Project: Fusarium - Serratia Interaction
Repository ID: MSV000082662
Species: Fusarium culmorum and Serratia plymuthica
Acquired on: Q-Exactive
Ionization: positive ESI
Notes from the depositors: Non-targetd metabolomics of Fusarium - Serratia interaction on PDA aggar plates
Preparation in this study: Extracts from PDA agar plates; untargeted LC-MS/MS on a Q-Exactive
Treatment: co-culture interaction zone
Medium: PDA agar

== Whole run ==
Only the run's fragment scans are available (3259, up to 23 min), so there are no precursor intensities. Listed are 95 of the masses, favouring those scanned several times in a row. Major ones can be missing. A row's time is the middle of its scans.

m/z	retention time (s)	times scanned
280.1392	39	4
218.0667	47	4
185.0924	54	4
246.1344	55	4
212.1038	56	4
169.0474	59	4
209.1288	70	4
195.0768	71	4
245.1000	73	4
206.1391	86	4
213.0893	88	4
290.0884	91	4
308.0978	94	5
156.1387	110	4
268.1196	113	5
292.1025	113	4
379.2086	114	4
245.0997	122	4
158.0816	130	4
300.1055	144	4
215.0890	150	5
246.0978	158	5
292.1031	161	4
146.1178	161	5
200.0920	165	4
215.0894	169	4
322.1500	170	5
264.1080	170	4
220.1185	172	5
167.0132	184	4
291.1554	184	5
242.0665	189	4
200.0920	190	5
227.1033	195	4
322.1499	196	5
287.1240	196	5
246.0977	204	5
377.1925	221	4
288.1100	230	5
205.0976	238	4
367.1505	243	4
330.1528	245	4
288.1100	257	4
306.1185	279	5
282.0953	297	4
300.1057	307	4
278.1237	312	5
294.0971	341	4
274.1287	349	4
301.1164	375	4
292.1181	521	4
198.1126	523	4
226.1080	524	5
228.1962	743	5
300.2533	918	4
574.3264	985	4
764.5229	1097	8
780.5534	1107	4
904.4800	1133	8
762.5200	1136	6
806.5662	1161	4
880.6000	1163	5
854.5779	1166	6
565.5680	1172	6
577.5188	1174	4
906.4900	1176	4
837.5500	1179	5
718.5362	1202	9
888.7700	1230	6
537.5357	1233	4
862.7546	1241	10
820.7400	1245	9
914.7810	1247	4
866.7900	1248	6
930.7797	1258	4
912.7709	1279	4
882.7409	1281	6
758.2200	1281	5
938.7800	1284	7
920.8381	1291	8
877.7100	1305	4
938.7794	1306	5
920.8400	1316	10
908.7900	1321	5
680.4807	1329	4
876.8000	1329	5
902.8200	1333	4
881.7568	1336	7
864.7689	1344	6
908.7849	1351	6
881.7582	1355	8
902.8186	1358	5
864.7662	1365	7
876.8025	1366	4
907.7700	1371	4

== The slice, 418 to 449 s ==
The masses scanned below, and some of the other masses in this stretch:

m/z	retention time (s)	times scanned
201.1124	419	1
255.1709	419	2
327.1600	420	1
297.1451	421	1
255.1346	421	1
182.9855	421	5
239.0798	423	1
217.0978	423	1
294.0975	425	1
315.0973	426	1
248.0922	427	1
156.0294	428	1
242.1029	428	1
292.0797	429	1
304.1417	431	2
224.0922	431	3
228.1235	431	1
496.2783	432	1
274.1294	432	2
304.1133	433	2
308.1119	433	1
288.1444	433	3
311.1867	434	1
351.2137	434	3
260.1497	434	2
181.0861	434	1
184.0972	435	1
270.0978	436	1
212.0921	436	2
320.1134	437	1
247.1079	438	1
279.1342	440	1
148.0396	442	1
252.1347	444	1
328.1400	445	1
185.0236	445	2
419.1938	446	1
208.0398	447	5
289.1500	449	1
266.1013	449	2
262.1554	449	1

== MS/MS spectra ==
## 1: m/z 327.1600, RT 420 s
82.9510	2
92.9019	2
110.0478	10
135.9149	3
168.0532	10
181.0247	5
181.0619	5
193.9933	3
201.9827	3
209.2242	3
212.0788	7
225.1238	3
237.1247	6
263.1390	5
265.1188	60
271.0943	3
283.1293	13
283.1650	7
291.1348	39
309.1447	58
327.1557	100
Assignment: Likely calcium adduct ion: CaC14H27N2O4+. (p = 0.54)

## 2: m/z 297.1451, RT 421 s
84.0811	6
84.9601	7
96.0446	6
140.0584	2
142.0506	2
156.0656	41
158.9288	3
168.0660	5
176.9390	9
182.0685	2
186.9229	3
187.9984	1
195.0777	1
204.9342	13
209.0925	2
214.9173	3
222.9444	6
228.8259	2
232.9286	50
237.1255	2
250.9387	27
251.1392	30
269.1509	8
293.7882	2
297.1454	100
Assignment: Ion formula probably C14H21N2O5+. A better scan would help confirm this.

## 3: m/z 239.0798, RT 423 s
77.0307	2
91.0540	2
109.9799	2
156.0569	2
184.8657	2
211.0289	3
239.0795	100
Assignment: Ion formula C12H12N2NaO2+; adduct and structure open. Another ion of the same compound would help confirm this.

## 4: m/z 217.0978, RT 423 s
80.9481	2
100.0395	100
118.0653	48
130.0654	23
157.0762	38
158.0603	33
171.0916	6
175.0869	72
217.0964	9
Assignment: [M+H]+ of C12H12N2O2, probably N-Acetyl-beta-oxotryptamine, CC(=O)NCC(=O)c1c[nH]c2ccccc12. (p = 0.70). Likely class: Indoles and derivatives.
Peaks:
100.0395 C4H6NO2+ from *C(=O)CNC(C)=O
118.0653 C8H8N+ from *c1c[nH]c2ccccc12
130.0654 C9H8N+ indolylmethyl (quinolinium)
157.0762 C10H9N2+ loss of C2H4O2
158.0603 C10H8NO+ from *CC(=O)c1c[nH]c2ccccc12
171.0916 C11H11N2+ loss of CH2O2
175.0869 C10H11N2O+ loss of C2H2O
217.0964 precursor
Candidates for C12H12N2O2 [M+H]+, with the chance of each:
N-Acetyl-beta-oxotryptamine, CC(=O)NCC(=O)c1c[nH]c2ccccc12 (70%)
N-[(1S)-1-(1H-indol-3-yl)-2-oxoethyl]acetamide, CC(=O)NC(C=O)c1c[nH]c2ccccc12 (4%)
something else (26%)

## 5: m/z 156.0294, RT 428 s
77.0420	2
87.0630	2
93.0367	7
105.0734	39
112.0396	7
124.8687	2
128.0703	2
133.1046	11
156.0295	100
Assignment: Ion formula probably C6H6NO4+.

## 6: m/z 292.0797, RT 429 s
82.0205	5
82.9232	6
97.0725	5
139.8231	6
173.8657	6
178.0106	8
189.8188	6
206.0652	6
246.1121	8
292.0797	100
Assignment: Ion formula probably C12H15NNaO6+. Another ion of the same compound would help confirm this.

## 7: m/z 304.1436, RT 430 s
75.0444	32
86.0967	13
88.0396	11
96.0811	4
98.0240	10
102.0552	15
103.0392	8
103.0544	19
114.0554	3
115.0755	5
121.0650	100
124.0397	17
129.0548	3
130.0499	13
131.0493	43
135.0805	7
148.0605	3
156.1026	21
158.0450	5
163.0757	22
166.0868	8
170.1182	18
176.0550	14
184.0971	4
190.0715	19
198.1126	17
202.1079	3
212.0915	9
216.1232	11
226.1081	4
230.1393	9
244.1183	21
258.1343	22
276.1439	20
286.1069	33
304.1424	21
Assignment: Small ions: 170.1182 C9H16NO2+, 156.1026 C8H14NO2+, 130.0499 C5H8NO3+, 103.0544 C8H7+, 103.0392 C4H7O3+, 102.0552 C4H8NO2+, 98.0240 C4H4NO2+, 88.0396 C3H6NO2+, 86.0967 C5H12N+, 75.0444 C3H7O2+. No formula scored well. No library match.

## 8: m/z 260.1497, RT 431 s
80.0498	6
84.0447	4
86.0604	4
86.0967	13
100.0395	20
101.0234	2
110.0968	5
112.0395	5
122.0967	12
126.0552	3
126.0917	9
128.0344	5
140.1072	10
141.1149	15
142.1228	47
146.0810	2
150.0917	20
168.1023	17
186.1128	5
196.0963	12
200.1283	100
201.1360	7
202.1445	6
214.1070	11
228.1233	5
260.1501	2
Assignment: C12H22NO5+; most likely C12H21NO5 as [M+H]+. No structure assigned. (p = 0.90). Likely class: Carboxylic acids and derivatives.
Peaks:
80.0498 C5H6N+
84.0447 C4H6NO+
86.0604 C4H8NO+
86.0967 C5H12N+
100.0395 C4H6NO2+
110.0968 C7H12N+
112.0395 C5H6NO2+
122.0967 C8H12N+
126.0917 C7H12NO+
128.0344 C5H6NO3+
140.1072 C8H14NO+
142.1228 C8H16NO+
150.0917 C9H12NO+
168.1023 C9H14NO2+ loss of C3H8O3
186.1128 C9H16NO3+ loss of C3H6O2
196.0963 C10H14NO3+
200.1283 C10H18NO3+ loss of C2H4O2
202.1445 C10H20NO3+ loss of C2H2O2
214.1070 C10H16NO4+ loss of C2H6O
228.1233 C11H18NO4+ loss of CH4O
260.1501 precursor

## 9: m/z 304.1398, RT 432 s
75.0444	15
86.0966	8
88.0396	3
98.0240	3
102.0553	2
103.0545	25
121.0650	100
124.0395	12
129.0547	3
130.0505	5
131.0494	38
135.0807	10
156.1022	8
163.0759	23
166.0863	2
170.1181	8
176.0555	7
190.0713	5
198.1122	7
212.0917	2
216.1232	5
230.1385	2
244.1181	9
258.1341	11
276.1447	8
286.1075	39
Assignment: Ion formula probably C13H22NO7+. (p = 0.63).
Peaks:
75.0444 C3H7O2+
86.0966 C5H12N+
103.0545 C8H7+
121.0650 C8H9O+
124.0395 C6H6NO2+
130.0505 C5H8NO3+
131.0494 C9H7O+
135.0807 C9H11O+
156.1022 C8H14NO2+
163.0759 C10H11O2+
170.1181 C9H16NO2+
176.0555 C6H10NO5+
190.0713 C7H12NO5+
198.1122 C10H16NO3+
216.1232 C10H18NO4+ loss of C3H4O3
244.1181 C11H18NO5+ loss of C2H4O2
258.1341 C12H20NO5+ loss of CH2O2
276.1447 C12H22NO6+ loss of CO

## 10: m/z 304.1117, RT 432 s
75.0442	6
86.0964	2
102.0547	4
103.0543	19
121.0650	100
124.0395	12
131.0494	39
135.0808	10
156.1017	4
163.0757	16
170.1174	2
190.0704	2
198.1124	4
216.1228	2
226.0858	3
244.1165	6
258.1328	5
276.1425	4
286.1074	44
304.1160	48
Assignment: Small ions: 103.0543 C8H7+, 75.0442 C3H7O2+. No formula scored well. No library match.

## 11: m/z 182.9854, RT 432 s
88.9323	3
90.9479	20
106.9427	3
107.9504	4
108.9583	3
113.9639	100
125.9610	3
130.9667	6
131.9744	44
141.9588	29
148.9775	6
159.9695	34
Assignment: Reads as inorganic or metal-containing ion. (p = 0.80)

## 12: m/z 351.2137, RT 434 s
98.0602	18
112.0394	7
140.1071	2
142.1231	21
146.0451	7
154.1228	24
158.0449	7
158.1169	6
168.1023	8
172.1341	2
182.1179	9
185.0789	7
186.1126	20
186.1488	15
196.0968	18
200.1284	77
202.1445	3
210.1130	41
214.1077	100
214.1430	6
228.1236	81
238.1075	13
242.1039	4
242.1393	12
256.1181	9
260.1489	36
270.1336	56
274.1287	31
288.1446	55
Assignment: Losses from the precursor: C3H9NO2 to 260.1489. Small ions: 142.1231 C8H16NO+, 112.0394 C5H6NO2+. No formula scored well. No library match.

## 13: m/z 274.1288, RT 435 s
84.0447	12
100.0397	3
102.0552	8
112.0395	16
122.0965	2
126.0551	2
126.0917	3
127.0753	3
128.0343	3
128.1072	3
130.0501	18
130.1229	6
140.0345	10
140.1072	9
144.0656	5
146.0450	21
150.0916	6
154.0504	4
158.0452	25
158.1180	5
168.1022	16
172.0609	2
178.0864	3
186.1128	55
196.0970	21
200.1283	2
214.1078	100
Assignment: C12H20NO6+; most likely C12H19NO6 as [M+H]+. No structure assigned. (p = 0.89). Likely class: Carboxylic acids and derivatives.
Peaks:
84.0447 C4H6NO+
102.0552 C4H8NO2+
112.0395 C5H6NO2+
130.0501 C5H8NO3+
130.1229 C7H16NO+
140.0345 C6H6NO3+
140.1072 C8H14NO+
144.0656 C6H10NO3+
146.0450 C5H8NO4+
150.0916 C9H12NO+
158.0452 C6H8NO4+
158.1180 C8H16NO2+
168.1022 C9H14NO2+
186.1128 C9H16NO3+ loss of C3H4O3
196.0970 C10H14NO3+ loss of C2H6O3
214.1078 C10H16NO4+ loss of C2H4O2

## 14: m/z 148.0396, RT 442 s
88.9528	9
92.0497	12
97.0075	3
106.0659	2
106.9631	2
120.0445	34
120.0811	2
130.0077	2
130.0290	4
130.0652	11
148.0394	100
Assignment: C8H6NO2+; most likely C8H5NO2 as [M+H]+. No structure assigned. (p = 0.95).
Peaks:
92.0497 C6H6N+ loss of C2O2
120.0445 C7H6NO+ loss of CO
148.0394 precursor
Candidates for C8H5NO2 [M+H]+, with the chance of each:
Isatin, O=C1C(O)=Nc2ccccc21 (38%)
something else (62%)

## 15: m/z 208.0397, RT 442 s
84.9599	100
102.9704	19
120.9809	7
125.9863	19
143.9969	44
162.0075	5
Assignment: Likely calcium adduct ion: CaC7H10N3O2+. (p = 0.80)

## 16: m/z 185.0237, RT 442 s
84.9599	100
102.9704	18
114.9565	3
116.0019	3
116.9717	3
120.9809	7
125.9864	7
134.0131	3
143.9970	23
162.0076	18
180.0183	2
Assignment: Likely calcium adduct ion: CaC5H9N2O3+. (p = 0.93)

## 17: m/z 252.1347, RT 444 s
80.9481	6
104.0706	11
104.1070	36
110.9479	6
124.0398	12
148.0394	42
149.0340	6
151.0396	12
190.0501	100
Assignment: Small ions: 124.0398 C6H6NO2+, 104.1070 C5H14NO+, 104.0706 C4H10NO2+. Ranked ion formulas (unconfirmed): C12H18N3O3+ 0.38. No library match.

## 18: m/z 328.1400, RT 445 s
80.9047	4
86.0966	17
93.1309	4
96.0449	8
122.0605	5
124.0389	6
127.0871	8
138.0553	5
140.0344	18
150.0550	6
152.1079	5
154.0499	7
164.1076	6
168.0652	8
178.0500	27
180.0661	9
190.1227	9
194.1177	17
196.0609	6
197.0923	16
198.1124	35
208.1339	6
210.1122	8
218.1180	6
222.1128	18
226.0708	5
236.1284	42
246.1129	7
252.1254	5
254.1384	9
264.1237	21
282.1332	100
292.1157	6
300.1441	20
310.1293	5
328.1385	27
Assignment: C15H22NO7+; most likely C15H21NO7 as [M+H]+. No structure assigned. (p = 0.71).
Peaks:
86.0966 C5H12N+
96.0449 C5H6NO+
122.0605 C7H8NO+
124.0389 C6H6NO2+
138.0553 C7H8NO2+
140.0344 C6H6NO3+
150.0550 C8H8NO2+
152.1079 C9H14NO+
154.0499 C7H8NO3+
164.1076 C10H14NO+
168.0652 C8H10NO3+
178.0500 C9H8NO3+
180.0661 C9H10NO3+
190.1227 C12H16NO+
194.1177 C11H16NO2+
196.0609 C9H10NO4+
198.1124 C10H16NO3+
208.1339 C12H18NO2+
210.1122 C11H16NO3+
218.1180 C13H16NO2+
222.1128 C12H16NO3+
226.0708 C10H12NO5+
236.1284 C13H18NO3+ loss of C2H4O4
246.1129 C14H16NO3+
254.1384 C13H20NO4+ loss of C2H2O3
264.1237 C14H18NO4+ loss of CH2O2 + H2O
282.1332 C14H20NO5+ loss of CH2O2
300.1441 C14H22NO6+ loss of CO
310.1293 C15H20NO6+ loss of H2O
328.1385 precursor

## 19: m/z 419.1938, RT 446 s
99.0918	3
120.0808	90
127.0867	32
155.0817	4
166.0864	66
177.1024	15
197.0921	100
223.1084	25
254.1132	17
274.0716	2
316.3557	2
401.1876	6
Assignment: C20H27N4O6+; most likely C20H26N4O6 as [M+H]+. No structure assigned. (p = 0.96).
Peaks:
120.0808 C8H10N+
127.0867 C6H11N2O+
155.0817 C7H11N2O2+
166.0864 C9H12NO2+
177.1024 C10H13N2O+
197.0921 C9H13N2O3+
223.1084 C11H15N2O3+
254.1132 C11H16N3O4+

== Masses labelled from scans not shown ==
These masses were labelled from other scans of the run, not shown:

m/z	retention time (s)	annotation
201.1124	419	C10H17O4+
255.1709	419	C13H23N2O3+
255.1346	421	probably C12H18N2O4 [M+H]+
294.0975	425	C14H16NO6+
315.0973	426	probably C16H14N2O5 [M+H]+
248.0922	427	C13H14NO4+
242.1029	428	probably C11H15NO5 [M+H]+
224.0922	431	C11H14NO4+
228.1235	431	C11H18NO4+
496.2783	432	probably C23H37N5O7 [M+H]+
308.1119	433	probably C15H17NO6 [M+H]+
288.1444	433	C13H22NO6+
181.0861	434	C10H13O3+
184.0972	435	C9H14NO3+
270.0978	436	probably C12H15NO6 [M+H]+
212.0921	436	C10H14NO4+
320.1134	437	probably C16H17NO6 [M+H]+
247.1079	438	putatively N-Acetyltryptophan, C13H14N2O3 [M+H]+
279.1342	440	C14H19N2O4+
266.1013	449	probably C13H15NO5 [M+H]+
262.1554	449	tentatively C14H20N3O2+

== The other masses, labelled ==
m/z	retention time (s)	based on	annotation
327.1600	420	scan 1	probably a calcium adduct ion
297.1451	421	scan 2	tentatively C14H21N2O5+
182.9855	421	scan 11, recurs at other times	probably an inorganic or metal-containing ion (perhaps background, or a peak's tail)
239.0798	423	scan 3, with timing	probably [M+Na]+ of the molecule that gives 217.0978 (likely N-Acetyl-beta-oxotryptamine)
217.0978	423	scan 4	likely N-Acetyl-beta-oxotryptamine, C12H12N2O2 [M+H]+
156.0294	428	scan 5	tentatively C6H6NO4+
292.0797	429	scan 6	tentatively C12H15NNaO6+
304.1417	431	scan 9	tentatively C13H22NO7+
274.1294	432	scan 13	probably C12H19NO6 [M+H]+
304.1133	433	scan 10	unknown
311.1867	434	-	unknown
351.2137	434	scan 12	unknown
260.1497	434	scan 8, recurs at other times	probably C12H21NO5 [M+H]+ (perhaps background, or a peak's tail)
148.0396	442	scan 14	probably C8H5NO2 [M+H]+
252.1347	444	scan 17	unknown
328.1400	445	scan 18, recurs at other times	probably C15H21NO7 [M+H]+ (perhaps background, or a peak's tail)
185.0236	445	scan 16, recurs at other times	probably a calcium adduct ion (perhaps background, or a peak's tail)
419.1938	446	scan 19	probably C20H26N4O6 [M+H]+
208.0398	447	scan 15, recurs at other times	probably a calcium adduct ion (perhaps background, or a peak's tail)
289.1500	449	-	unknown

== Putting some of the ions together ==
- At 423 s, 2 masses probably come from one molecule, likely N-Acetyl-beta-oxotryptamine (C12H12N2O2): 217.0978 [M+H]+ and 239.0798 [M+Na]+.